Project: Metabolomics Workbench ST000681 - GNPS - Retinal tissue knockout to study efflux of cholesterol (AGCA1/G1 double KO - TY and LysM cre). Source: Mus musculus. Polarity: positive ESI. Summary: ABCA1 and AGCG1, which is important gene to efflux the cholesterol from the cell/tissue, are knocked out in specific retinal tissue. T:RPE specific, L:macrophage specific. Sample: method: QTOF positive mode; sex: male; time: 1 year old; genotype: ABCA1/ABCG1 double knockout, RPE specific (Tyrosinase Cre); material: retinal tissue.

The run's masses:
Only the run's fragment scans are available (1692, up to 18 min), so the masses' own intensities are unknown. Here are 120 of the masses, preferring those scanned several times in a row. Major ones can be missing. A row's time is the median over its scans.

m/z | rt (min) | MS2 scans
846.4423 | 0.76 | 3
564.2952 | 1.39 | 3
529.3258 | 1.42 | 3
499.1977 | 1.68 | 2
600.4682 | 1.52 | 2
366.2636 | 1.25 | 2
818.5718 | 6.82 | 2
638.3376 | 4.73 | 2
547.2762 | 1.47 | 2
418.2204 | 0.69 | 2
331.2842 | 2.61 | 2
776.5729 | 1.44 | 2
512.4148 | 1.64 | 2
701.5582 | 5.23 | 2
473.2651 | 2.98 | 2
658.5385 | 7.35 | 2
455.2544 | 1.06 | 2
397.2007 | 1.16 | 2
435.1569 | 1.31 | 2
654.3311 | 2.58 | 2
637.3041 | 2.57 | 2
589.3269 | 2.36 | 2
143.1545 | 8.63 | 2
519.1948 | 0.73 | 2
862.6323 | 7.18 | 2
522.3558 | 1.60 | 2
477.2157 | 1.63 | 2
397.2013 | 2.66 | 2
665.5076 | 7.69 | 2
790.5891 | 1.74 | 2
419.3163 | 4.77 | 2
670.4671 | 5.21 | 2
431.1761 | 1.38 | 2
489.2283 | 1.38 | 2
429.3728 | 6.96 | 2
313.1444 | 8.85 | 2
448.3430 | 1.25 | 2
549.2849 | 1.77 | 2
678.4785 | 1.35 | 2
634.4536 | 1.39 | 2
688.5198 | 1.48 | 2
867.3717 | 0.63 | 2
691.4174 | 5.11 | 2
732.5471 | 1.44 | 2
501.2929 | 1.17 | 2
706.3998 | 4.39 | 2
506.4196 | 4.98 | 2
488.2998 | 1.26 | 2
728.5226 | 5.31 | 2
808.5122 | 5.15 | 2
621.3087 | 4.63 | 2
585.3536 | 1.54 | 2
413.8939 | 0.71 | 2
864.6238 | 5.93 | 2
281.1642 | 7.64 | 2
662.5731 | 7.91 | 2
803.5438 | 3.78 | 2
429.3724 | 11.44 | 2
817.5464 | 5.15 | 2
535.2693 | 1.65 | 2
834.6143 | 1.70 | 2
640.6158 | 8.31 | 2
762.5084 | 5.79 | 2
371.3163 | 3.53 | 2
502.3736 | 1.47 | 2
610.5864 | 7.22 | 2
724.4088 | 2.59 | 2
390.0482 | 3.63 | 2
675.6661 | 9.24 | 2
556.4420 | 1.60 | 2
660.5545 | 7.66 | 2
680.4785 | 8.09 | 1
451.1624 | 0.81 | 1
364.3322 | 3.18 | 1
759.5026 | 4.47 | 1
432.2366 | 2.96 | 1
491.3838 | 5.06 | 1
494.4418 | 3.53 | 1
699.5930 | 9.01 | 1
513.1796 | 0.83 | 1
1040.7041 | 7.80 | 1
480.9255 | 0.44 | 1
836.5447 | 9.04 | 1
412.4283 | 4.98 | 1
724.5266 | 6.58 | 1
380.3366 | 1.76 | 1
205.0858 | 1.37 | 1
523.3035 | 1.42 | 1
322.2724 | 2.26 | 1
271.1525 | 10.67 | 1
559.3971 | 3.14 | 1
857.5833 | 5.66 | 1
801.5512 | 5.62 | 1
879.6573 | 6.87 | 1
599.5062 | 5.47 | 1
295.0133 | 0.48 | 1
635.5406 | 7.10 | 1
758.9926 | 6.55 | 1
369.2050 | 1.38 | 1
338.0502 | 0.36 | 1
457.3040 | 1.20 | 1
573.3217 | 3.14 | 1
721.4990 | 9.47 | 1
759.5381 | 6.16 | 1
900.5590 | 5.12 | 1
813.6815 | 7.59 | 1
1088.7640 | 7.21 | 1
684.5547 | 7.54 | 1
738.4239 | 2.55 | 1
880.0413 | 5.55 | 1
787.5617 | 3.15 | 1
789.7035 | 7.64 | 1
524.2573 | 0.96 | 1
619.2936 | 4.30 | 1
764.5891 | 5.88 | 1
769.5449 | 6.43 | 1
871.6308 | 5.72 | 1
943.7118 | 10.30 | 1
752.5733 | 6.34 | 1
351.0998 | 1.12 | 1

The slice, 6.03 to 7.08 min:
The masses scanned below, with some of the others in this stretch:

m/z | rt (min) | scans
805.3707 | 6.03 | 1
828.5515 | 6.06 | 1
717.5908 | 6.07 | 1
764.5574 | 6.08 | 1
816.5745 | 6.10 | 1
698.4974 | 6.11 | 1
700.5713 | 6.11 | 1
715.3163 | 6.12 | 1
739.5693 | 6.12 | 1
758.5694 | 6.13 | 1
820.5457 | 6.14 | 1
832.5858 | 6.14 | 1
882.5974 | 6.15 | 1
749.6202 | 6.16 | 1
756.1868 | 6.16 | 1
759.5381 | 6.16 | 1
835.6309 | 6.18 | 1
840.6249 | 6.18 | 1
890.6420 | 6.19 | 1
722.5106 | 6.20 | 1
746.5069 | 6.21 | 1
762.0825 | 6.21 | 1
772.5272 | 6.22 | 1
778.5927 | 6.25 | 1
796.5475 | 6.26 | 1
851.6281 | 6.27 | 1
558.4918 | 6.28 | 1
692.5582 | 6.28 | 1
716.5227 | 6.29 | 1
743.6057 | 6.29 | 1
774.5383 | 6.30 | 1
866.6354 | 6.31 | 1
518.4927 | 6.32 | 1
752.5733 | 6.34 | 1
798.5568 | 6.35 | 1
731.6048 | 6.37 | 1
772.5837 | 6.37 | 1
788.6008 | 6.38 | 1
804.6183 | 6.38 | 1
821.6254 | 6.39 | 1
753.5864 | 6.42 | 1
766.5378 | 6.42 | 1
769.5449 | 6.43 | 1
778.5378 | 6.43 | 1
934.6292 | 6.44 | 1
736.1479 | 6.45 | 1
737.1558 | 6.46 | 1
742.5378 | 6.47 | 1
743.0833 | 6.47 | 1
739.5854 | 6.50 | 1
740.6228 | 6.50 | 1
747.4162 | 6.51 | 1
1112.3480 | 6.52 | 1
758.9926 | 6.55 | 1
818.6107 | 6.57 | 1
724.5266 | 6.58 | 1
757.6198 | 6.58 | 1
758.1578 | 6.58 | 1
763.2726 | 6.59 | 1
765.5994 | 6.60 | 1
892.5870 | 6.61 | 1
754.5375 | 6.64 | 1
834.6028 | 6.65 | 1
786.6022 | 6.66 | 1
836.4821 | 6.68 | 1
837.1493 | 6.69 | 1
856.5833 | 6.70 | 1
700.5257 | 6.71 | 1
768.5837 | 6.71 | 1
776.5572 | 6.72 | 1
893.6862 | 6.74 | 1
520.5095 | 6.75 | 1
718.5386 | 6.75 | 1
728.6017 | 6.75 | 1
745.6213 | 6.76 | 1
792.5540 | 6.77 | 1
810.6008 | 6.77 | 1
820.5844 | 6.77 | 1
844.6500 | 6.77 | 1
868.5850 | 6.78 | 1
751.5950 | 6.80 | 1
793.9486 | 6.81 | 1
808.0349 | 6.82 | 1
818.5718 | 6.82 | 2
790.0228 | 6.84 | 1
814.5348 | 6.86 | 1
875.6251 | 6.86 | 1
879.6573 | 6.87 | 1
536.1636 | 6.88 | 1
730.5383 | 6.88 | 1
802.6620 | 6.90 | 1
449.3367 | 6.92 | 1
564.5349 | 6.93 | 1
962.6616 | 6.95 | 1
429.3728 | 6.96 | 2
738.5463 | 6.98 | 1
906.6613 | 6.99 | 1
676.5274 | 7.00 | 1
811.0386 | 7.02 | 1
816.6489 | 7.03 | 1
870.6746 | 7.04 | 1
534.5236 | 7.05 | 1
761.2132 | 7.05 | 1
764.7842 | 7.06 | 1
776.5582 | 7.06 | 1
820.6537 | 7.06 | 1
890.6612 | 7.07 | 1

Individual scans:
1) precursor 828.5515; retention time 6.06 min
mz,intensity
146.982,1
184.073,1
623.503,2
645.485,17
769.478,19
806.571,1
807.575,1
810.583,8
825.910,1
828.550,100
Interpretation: Likely formula C46H80NO8P ([M+Na]+, ion C46H80NNaO8P+). Class: Glycerophospholipids.
Peak assignments:
- 828.550 = C46H80NNaO8P+ (precursor)
- 769.478 = C43H71NaO8P+ (loss of C3H9N)

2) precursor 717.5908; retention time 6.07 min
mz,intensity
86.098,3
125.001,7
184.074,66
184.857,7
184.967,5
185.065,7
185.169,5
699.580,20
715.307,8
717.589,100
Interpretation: Fragments are those of a sphingomyelin. Mass fits SM 35:1;O2, C40H81N2O6P, as [M+H]+.
Peak assignments:
- 717.589 = C40H82N2O6P+ (precursor)
- 699.580 = C40H80N2O5P+ (loss of H2O)
- 184.074 = C5H15NO4P+
- 125.001 = C2H6O4P+

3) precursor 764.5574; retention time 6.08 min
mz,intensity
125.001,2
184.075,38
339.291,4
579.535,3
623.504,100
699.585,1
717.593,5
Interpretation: Likely formula C44H78NO7P ([M+H]+, ion C44H79NO7P+). A better scan would help confirm this.
Peak assignments:
- 184.075 = C5H15NO4P+

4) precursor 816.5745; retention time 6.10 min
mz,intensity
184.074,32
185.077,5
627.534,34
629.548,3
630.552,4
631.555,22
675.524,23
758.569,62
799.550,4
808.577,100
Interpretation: Level 4: C44H83NO10P+.
Peak assignments:
- 799.550 = C44H80O10P+ (loss of NH3)
- 758.569 = C42H81NO8P+ (loss of C2H2O2)
- 675.524 = C41H71O7+
- 184.074 = C5H15NO4P+

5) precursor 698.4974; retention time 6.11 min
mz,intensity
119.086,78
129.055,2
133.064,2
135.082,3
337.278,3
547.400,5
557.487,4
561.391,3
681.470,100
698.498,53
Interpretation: Tentative composition C42H68NO7+.
Candidates for C42H64O7 [M+NH4]+, with the chance of each:
- CCCCCCCCCCCCCCCCCC(=O)OCC(O)C1OC(c2ccc(C)c(C)c2)OC2COC(c3ccc(C)c(C)c3)OC21 (0.14)
- none of these (0.86)
Peak assignments:
- 698.498 = C42H68NO7+ (precursor)
- 681.470 = C42H65O7+ (loss of NH3)
- 547.400 = C33H55O6+ (loss of C9H13NO)
- 119.086 = C9H11+

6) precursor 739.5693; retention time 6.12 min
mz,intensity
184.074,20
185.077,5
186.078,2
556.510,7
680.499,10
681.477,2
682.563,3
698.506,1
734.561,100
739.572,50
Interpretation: Appears at about the same time as scan 2, and together they fit one molecule, C40H81N2O6P, as [M+H]+ there and [M+Na]+ here. That would make the ion C40H81N2NaO6P+.

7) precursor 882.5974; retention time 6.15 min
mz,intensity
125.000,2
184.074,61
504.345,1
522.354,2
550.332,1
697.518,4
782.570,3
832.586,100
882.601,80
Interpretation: Fragments are those of a phosphatidylcholine. Mass fits PC 44:10, C52H84NO8P, as [M+H]+.
Peak assignments:
- 882.601 = C52H85NO8P+ (precursor)
- 832.586 = C48H83NO8P+ (loss of C4H2)
- 184.074 = C5H15NO4P+

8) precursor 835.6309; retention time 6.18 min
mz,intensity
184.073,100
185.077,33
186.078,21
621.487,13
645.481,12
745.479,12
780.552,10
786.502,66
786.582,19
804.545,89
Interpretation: Tentatively the lipid PC O-40:7 (C48H84NO7P, [M+NH4]+).

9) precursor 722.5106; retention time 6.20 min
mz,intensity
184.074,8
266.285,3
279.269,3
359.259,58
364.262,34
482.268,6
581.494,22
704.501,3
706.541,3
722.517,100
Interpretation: Composition C41H73NO7P+; not identified further.
Peak assignments:
- 722.517 = C41H73NO7P+ (precursor)
- 704.501 = C41H71NO6P+ (loss of H2O)
- 581.494 = C39H65O3+ (loss of C2H8NO4P)
- 482.268 = C25H41NO6P+
- 359.259 = C23H35O3+
- 279.269 = C19H35O+
- 266.285 = C18H36N+
- 184.074 = C5H15NO4P+

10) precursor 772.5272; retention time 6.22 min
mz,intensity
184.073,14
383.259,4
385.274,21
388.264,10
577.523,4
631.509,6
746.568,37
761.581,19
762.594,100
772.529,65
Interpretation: Composition C45H75NO7P+; not identified further. Some main peaks are unassigned, so the spectrum may be mixed.

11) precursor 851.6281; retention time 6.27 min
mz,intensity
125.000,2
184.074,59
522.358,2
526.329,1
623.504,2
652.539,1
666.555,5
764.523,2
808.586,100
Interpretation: Likely formula C48H84NO8P ([M+NH4]+, ion C48H88N2O8P+). Class: Glycerophospholipids.
Peak assignments:
- 808.586 = C46H83NO8P+ (loss of C2H5N)
- 184.074 = C5H15NO4P+

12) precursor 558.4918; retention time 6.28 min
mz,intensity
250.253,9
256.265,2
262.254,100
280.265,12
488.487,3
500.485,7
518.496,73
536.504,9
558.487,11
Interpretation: Formula candidates: C36H64NO3+ 0.36. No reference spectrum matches.

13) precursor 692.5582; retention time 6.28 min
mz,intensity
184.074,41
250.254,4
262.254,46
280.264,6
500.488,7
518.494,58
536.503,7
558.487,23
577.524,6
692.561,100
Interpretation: Reads as inorganic or metal-containing ion. A better scan would help confirm this.

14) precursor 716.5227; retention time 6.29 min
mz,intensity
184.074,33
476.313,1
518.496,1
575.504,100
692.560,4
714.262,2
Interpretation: Tentative composition C39H75NO8P+.
Peak assignments:
- 575.504 = C37H67O4+ (loss of C2H8NO4P)
- 184.074 = C5H15NO4P+

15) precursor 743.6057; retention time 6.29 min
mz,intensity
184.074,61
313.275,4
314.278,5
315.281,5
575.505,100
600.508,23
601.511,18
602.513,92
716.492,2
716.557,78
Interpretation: sphingomyelin; SM 37:2;O2; C42H83N2O6P; [M+H]+. Only the total of carbons and double bonds is known.
Peak assignments:
- 184.074 = C5H15NO4P+

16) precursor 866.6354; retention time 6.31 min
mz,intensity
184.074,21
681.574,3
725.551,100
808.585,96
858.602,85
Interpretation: Tentative composition C42H92NO16+. This ion alone may not settle the call.

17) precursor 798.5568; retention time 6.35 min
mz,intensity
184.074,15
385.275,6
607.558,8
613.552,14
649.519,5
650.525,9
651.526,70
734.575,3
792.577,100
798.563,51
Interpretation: Tentative composition C44H81NO9P+. A better scan would help confirm this.

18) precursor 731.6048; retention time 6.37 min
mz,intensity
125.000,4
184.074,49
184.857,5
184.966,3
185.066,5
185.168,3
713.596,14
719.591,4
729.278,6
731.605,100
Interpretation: [M+H]+ of SM 36:1;O2, C41H83N2O6P (rule-based lipid annotation). Only the total of carbons and double bonds is known.
Peak assignments:
- 731.605 = C41H84N2O6P+ (precursor)
- 713.596 = C41H82N2O5P+ (loss of H2O)
- 184.074 = C5H15NO4P+
- 125.000 = C2H6O4P+

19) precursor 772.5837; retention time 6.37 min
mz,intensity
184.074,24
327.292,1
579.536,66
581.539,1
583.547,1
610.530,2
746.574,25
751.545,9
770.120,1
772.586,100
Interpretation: Tentative composition C43H83NO8P+.
Peak assignments:
- 772.586 = C43H83NO8P+ (precursor)
- 746.574 = C41H81NO8P+ (loss of C2H2)
- 579.536 = C37H71O4+ (loss of C6H12NO4P)
- 184.074 = C5H15NO4P+

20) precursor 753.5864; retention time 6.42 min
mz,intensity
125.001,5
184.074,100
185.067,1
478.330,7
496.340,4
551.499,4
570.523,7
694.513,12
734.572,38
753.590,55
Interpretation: Comes out with scan 18, and together they fit one molecule, C41H83N2O6P, as [M+H]+ there and [M+Na]+ here. So this ion is probably C41H83N2NaO6P+.
Peak assignments:
- 753.590 = C41H83N2NaO6P+ (precursor)
- 694.513 = C38H74NNaO6P+ (loss of C3H9N)

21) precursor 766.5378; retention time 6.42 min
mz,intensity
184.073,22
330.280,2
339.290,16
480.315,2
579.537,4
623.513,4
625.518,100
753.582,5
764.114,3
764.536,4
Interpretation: Composition C43H77NO8P+; not identified further.

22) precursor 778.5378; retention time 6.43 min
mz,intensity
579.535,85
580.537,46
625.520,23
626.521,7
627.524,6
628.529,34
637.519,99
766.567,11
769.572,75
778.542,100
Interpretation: Tentative composition C44H77NO8P+.
Peak assignments:
- 778.542 = C44H77NO8P+ (precursor)
- 579.535 = C37H71O4+ (loss of C7H6NO4P)

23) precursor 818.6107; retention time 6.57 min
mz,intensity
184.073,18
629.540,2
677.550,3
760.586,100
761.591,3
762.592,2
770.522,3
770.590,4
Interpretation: Tentative composition C48H85NO7P+. Some main peaks are unassigned, so the spectrum may be mixed.

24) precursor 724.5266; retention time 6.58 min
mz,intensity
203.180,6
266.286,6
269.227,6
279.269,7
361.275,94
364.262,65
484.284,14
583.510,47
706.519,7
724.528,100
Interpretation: Tentatively the lipid PE O-36:5 (C41H74NO7P, [M+H]+).
Peak assignments:
- 724.528 = C41H75NO7P+ (precursor)
- 706.519 = C41H73NO6P+ (loss of H2O)
- 583.510 = C39H67O3+ (loss of C2H8NO4P)
- 484.284 = C25H43NO6P+
- 361.275 = C23H37O3+
- 279.269 = C19H35O+
- 269.227 = C20H29+
- 266.286 = C18H36N+
- 203.180 = C15H23+

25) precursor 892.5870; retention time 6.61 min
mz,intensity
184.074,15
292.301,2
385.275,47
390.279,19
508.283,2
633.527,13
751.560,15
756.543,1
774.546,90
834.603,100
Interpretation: Tentative composition C53H83NO8P+.
Peak assignments:
- 184.074 = C5H15NO4P+

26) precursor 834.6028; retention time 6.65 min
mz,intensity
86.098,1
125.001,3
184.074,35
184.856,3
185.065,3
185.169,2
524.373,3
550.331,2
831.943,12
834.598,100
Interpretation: Fragments are those of a phosphatidylcholine. Mass fits PC 40:6, C48H84NO8P, as [M+H]+. Only the total of carbons and double bonds is known.
Peak assignments:
- 834.598 = C48H85NO8P+ (precursor)
- 550.331 = C30H49NO6P+
- 184.074 = C5H15NO4P+
- 125.001 = C2H6O4P+
- 86.098 = C5H12N+

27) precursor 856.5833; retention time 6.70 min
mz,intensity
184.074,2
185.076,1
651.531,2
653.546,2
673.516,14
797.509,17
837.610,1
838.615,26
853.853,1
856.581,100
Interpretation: Appears at about the same time as scan 26, and the two masses fit one molecule, C48H84NO8P, as [M+H]+ there and [M+Na]+ here. So this ion is probably C48H84NNaO8P+.
Peak assignments:
- 856.581 = C48H84NNaO8P+ (precursor)
- 797.509 = C45H75NaO8P+ (loss of C3H9N)

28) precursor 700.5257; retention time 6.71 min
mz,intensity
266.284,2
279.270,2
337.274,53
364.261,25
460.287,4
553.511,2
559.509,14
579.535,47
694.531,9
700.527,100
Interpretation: Tentatively the lipid PE O-34:3 (C39H74NO7P, [M+H]+).
Peak assignments:
- 700.527 = C39H75NO7P+ (precursor)
- 579.535 = C37H71O4+ (loss of C2H4NO3P)
- 559.509 = C37H67O3+ (loss of C2H8NO4P)
- 460.287 = C23H43NO6P+
- 364.261 = C18H39NO4P+
- 337.274 = C21H37O3+
- 279.270 = C19H35O+

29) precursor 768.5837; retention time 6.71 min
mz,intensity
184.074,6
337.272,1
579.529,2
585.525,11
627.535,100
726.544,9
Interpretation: Tentative composition C44H83NO7P+.
Peak assignments:
- 726.544 = C41H77NO7P+ (loss of C3H6)
- 627.535 = C41H71O4+
- 585.525 = C39H69O3+ (loss of C5H14NO4P)
- 184.074 = C5H15NO4P+

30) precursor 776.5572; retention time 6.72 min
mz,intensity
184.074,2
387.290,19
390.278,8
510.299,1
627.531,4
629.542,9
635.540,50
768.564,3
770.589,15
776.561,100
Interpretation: Composition C45H79NO7P+; not identified further.

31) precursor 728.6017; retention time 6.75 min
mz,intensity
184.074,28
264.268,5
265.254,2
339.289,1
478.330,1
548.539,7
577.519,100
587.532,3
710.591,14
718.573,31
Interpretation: Probably HexCer 36:1;O2, C42H81NO8, as [M+H]+. A better scan would help confirm this.
Peak assignments:
- 710.591 = C42H80NO7+ (loss of H2O)
- 577.519 = C37H69O4+ (loss of C5H13NO4)
- 548.539 = C36H70NO2+ (loss of C6H12O6)
- 264.268 = C18H34N+

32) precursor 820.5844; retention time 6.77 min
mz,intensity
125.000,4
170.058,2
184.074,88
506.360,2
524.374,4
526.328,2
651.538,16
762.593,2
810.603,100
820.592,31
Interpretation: Tentative composition C47H83NO8P+.
Peak assignments:
- 820.592 = C47H83NO8P+ (precursor)
- 184.074 = C5H15NO4P+

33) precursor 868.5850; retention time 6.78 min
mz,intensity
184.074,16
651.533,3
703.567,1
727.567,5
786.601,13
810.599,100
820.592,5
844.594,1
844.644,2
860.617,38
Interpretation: Tentative composition C51H83NO8P+.

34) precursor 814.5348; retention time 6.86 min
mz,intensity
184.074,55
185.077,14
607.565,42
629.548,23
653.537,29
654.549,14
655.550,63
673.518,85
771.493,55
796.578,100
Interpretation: Composition C45H78NNaO8P+; not identified further.
Peak assignments:
- 771.493 = C43H73NaO8P+ (loss of C2H5N)
- 673.518 = C43H70NaO4+ (loss of C2H8NO4P)

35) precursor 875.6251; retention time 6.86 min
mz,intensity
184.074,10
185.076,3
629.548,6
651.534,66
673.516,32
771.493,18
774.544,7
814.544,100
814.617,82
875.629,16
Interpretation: Tentative composition C50H88N2O8P+. This ion alone may not settle the call.
Peak assignments:
- 875.629 = C50H88N2O8P+ (precursor)
- 774.544 = C45H77NO7P+ (loss of C5H11NO)
- 184.074 = C5H15NO4P+

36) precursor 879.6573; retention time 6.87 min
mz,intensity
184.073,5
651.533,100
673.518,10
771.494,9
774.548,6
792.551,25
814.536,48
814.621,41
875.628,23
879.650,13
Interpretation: Tentative composition C50H92N2O8P+.

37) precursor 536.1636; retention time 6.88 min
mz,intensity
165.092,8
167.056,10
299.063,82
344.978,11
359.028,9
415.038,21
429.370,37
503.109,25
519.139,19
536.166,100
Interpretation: Reads as siloxane background ion.

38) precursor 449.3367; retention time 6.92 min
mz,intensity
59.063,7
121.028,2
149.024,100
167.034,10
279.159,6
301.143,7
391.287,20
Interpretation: Tentative composition C29H46NaO2+. May be an in-source fragment. Some main peaks are unassigned, so the spectrum may be mixed.

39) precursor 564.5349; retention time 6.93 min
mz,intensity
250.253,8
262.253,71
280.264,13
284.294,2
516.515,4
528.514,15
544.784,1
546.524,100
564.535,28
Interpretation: Tentatively the lipid Cer 36:2;O2 (C36H69NO3, [M+H]+).
Peak assignments:
- 564.535 = C36H70NO3+ (precursor)
- 546.524 = C36H68NO2+ (loss of H2O)
- 528.514 = C36H66NO+ (loss of 2 H2O)
- 516.515 = C35H66NO+ (loss of CH4O2)
- 280.264 = C18H34NO+
- 262.253 = C18H32N+
- 250.253 = C17H32N+

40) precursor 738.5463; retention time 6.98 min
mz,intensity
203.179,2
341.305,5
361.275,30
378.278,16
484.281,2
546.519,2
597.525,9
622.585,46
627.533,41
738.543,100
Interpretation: Composition C42H77NO7P+; not identified further. Class: Glycerophospholipids.
Peak assignments:
- 738.543 = C42H77NO7P+ (precursor)
- 597.525 = C40H69O3+ (loss of C2H8NO4P)
- 484.281 = C25H43NO6P+
- 361.275 = C23H37O3+
- 341.305 = C21H41O3+

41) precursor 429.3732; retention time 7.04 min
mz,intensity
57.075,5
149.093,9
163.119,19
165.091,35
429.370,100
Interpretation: Tentative composition C29H49O2+.
Peak assignments:
- 429.370 = C29H49O2+ (precursor)
- 165.091 = C10H13O2+

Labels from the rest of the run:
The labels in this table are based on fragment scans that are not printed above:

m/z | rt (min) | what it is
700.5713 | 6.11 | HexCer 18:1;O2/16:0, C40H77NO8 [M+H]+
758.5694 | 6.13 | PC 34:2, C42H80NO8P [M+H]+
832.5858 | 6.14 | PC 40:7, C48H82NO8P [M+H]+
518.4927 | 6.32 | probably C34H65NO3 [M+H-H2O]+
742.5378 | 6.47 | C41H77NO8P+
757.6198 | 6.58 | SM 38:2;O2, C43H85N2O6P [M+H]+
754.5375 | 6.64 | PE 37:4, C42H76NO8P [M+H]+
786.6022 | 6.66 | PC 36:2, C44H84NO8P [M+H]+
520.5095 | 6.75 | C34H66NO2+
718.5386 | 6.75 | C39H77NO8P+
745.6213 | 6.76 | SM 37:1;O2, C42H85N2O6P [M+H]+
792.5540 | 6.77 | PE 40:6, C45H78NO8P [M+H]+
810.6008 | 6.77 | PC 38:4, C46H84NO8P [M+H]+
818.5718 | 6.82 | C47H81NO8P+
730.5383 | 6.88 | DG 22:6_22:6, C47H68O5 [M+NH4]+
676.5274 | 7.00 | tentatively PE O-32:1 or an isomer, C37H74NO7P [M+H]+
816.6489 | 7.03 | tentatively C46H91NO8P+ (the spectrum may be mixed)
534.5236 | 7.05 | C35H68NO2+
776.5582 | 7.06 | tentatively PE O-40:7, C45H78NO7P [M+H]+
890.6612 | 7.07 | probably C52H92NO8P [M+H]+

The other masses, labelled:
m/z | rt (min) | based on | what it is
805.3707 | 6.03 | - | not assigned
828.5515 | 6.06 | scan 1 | probably C46H80NO8P [M+Na]+
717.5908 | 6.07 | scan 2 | SM 35:1;O2, C40H81N2O6P [M+H]+
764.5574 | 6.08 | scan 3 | probably C44H78NO7P [M+H]+
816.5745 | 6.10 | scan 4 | C44H83NO10P+
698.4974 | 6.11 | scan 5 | tentatively C42H68NO7+
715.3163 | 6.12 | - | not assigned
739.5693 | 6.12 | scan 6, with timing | probably [M+Na]+ of the molecule that gives 717.5908 (SM 35:1;O2)
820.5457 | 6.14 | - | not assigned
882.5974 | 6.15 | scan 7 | PC 44:10, C52H84NO8P [M+H]+
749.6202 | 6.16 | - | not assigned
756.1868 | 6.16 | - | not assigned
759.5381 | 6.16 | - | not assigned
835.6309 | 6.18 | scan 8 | tentatively PC O-40:7, C48H84NO7P [M+NH4]+
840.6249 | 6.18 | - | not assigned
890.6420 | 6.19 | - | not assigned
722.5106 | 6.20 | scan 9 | C41H73NO7P+
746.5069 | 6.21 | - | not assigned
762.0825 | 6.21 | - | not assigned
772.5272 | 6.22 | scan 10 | probably C45H75NO7P+ (the spectrum may be mixed)
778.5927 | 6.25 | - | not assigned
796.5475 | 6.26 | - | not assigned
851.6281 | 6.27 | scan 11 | probably C48H84NO8P [M+NH4]+
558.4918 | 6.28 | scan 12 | not assigned
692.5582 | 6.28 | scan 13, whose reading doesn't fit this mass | not assigned
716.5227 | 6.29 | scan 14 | tentatively C39H75NO8P+
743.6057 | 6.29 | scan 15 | SM 37:2;O2, C42H83N2O6P [M+H]+
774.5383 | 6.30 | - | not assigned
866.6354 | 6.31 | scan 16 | tentatively C42H92NO16+
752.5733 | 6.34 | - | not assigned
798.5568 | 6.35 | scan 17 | tentatively C44H81NO9P+
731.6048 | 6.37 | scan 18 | SM 36:1;O2, C41H83N2O6P [M+H]+
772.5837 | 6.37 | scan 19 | tentatively C43H83NO8P+
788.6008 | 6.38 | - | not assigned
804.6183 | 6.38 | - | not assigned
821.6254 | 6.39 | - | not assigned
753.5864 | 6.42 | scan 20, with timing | probably [M+Na]+ of the molecule that gives 731.6048 (SM 36:1;O2)
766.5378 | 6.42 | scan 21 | probably C43H77NO8P+
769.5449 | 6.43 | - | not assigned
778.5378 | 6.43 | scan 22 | tentatively C44H77NO8P+
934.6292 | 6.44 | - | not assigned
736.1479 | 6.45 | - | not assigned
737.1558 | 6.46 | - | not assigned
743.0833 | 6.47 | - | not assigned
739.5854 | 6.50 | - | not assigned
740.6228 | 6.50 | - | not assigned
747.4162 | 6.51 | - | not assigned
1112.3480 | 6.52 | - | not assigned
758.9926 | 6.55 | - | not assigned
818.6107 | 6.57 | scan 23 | tentatively C48H85NO7P+ (the spectrum may be mixed)
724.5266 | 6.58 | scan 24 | tentatively PE O-36:5, C41H74NO7P [M+H]+
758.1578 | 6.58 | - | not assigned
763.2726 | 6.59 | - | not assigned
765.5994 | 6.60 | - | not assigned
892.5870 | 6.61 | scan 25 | tentatively C53H83NO8P+
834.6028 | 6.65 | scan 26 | PC 40:6, C48H84NO8P [M+H]+
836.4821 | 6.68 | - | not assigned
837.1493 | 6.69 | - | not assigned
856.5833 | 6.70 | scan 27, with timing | probably [M+Na]+ of the molecule that gives 834.6028 (PC 40:6)
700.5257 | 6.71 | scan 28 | tentatively PE O-34:3, C39H74NO7P [M+H]+
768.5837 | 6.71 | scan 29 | tentatively C44H83NO7P+
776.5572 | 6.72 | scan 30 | probably C45H79NO7P+
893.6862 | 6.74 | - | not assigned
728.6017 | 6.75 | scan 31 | likely HexCer 36:1;O2, C42H81NO8 [M+H]+
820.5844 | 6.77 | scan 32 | tentatively C47H83NO8P+
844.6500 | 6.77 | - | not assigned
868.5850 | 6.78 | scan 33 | tentatively C51H83NO8P+
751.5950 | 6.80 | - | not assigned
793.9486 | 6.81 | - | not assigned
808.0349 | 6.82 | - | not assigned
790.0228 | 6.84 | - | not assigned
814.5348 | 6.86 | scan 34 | C45H78NNaO8P+
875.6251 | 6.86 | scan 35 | tentatively C50H88N2O8P+
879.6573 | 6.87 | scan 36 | tentatively C50H92N2O8P+
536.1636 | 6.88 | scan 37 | probably a siloxane background ion
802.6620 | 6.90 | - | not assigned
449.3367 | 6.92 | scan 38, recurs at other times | tentatively C29H46NaO2+ (the spectrum may be mixed) (perhaps background, or a peak's tail)
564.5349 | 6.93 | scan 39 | tentatively Cer 36:2;O2, C36H69NO3 [M+H]+
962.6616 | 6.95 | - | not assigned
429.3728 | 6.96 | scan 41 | tentatively C29H49O2+
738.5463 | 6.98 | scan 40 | C42H77NO7P+
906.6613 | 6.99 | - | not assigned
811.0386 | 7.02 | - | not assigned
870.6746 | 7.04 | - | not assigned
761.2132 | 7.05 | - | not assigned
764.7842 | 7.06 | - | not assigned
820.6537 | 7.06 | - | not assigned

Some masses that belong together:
- At 6.07 min, 2 masses probably come from one molecule, SM 35:1;O2 (C40H81N2O6P): 717.5908 [M+H]+ and 739.5693 [M+Na]+.
- At 6.37 min, 2 masses probably come from one molecule, SM 36:1;O2 (C41H83N2O6P): 731.6048 [M+H]+ and 753.5864 [M+Na]+.
- At 6.65 min, 2 masses probably come from one molecule, PC 40:6 (C48H84NO8P): 834.6028 [M+H]+ and 856.5833 [M+Na]+.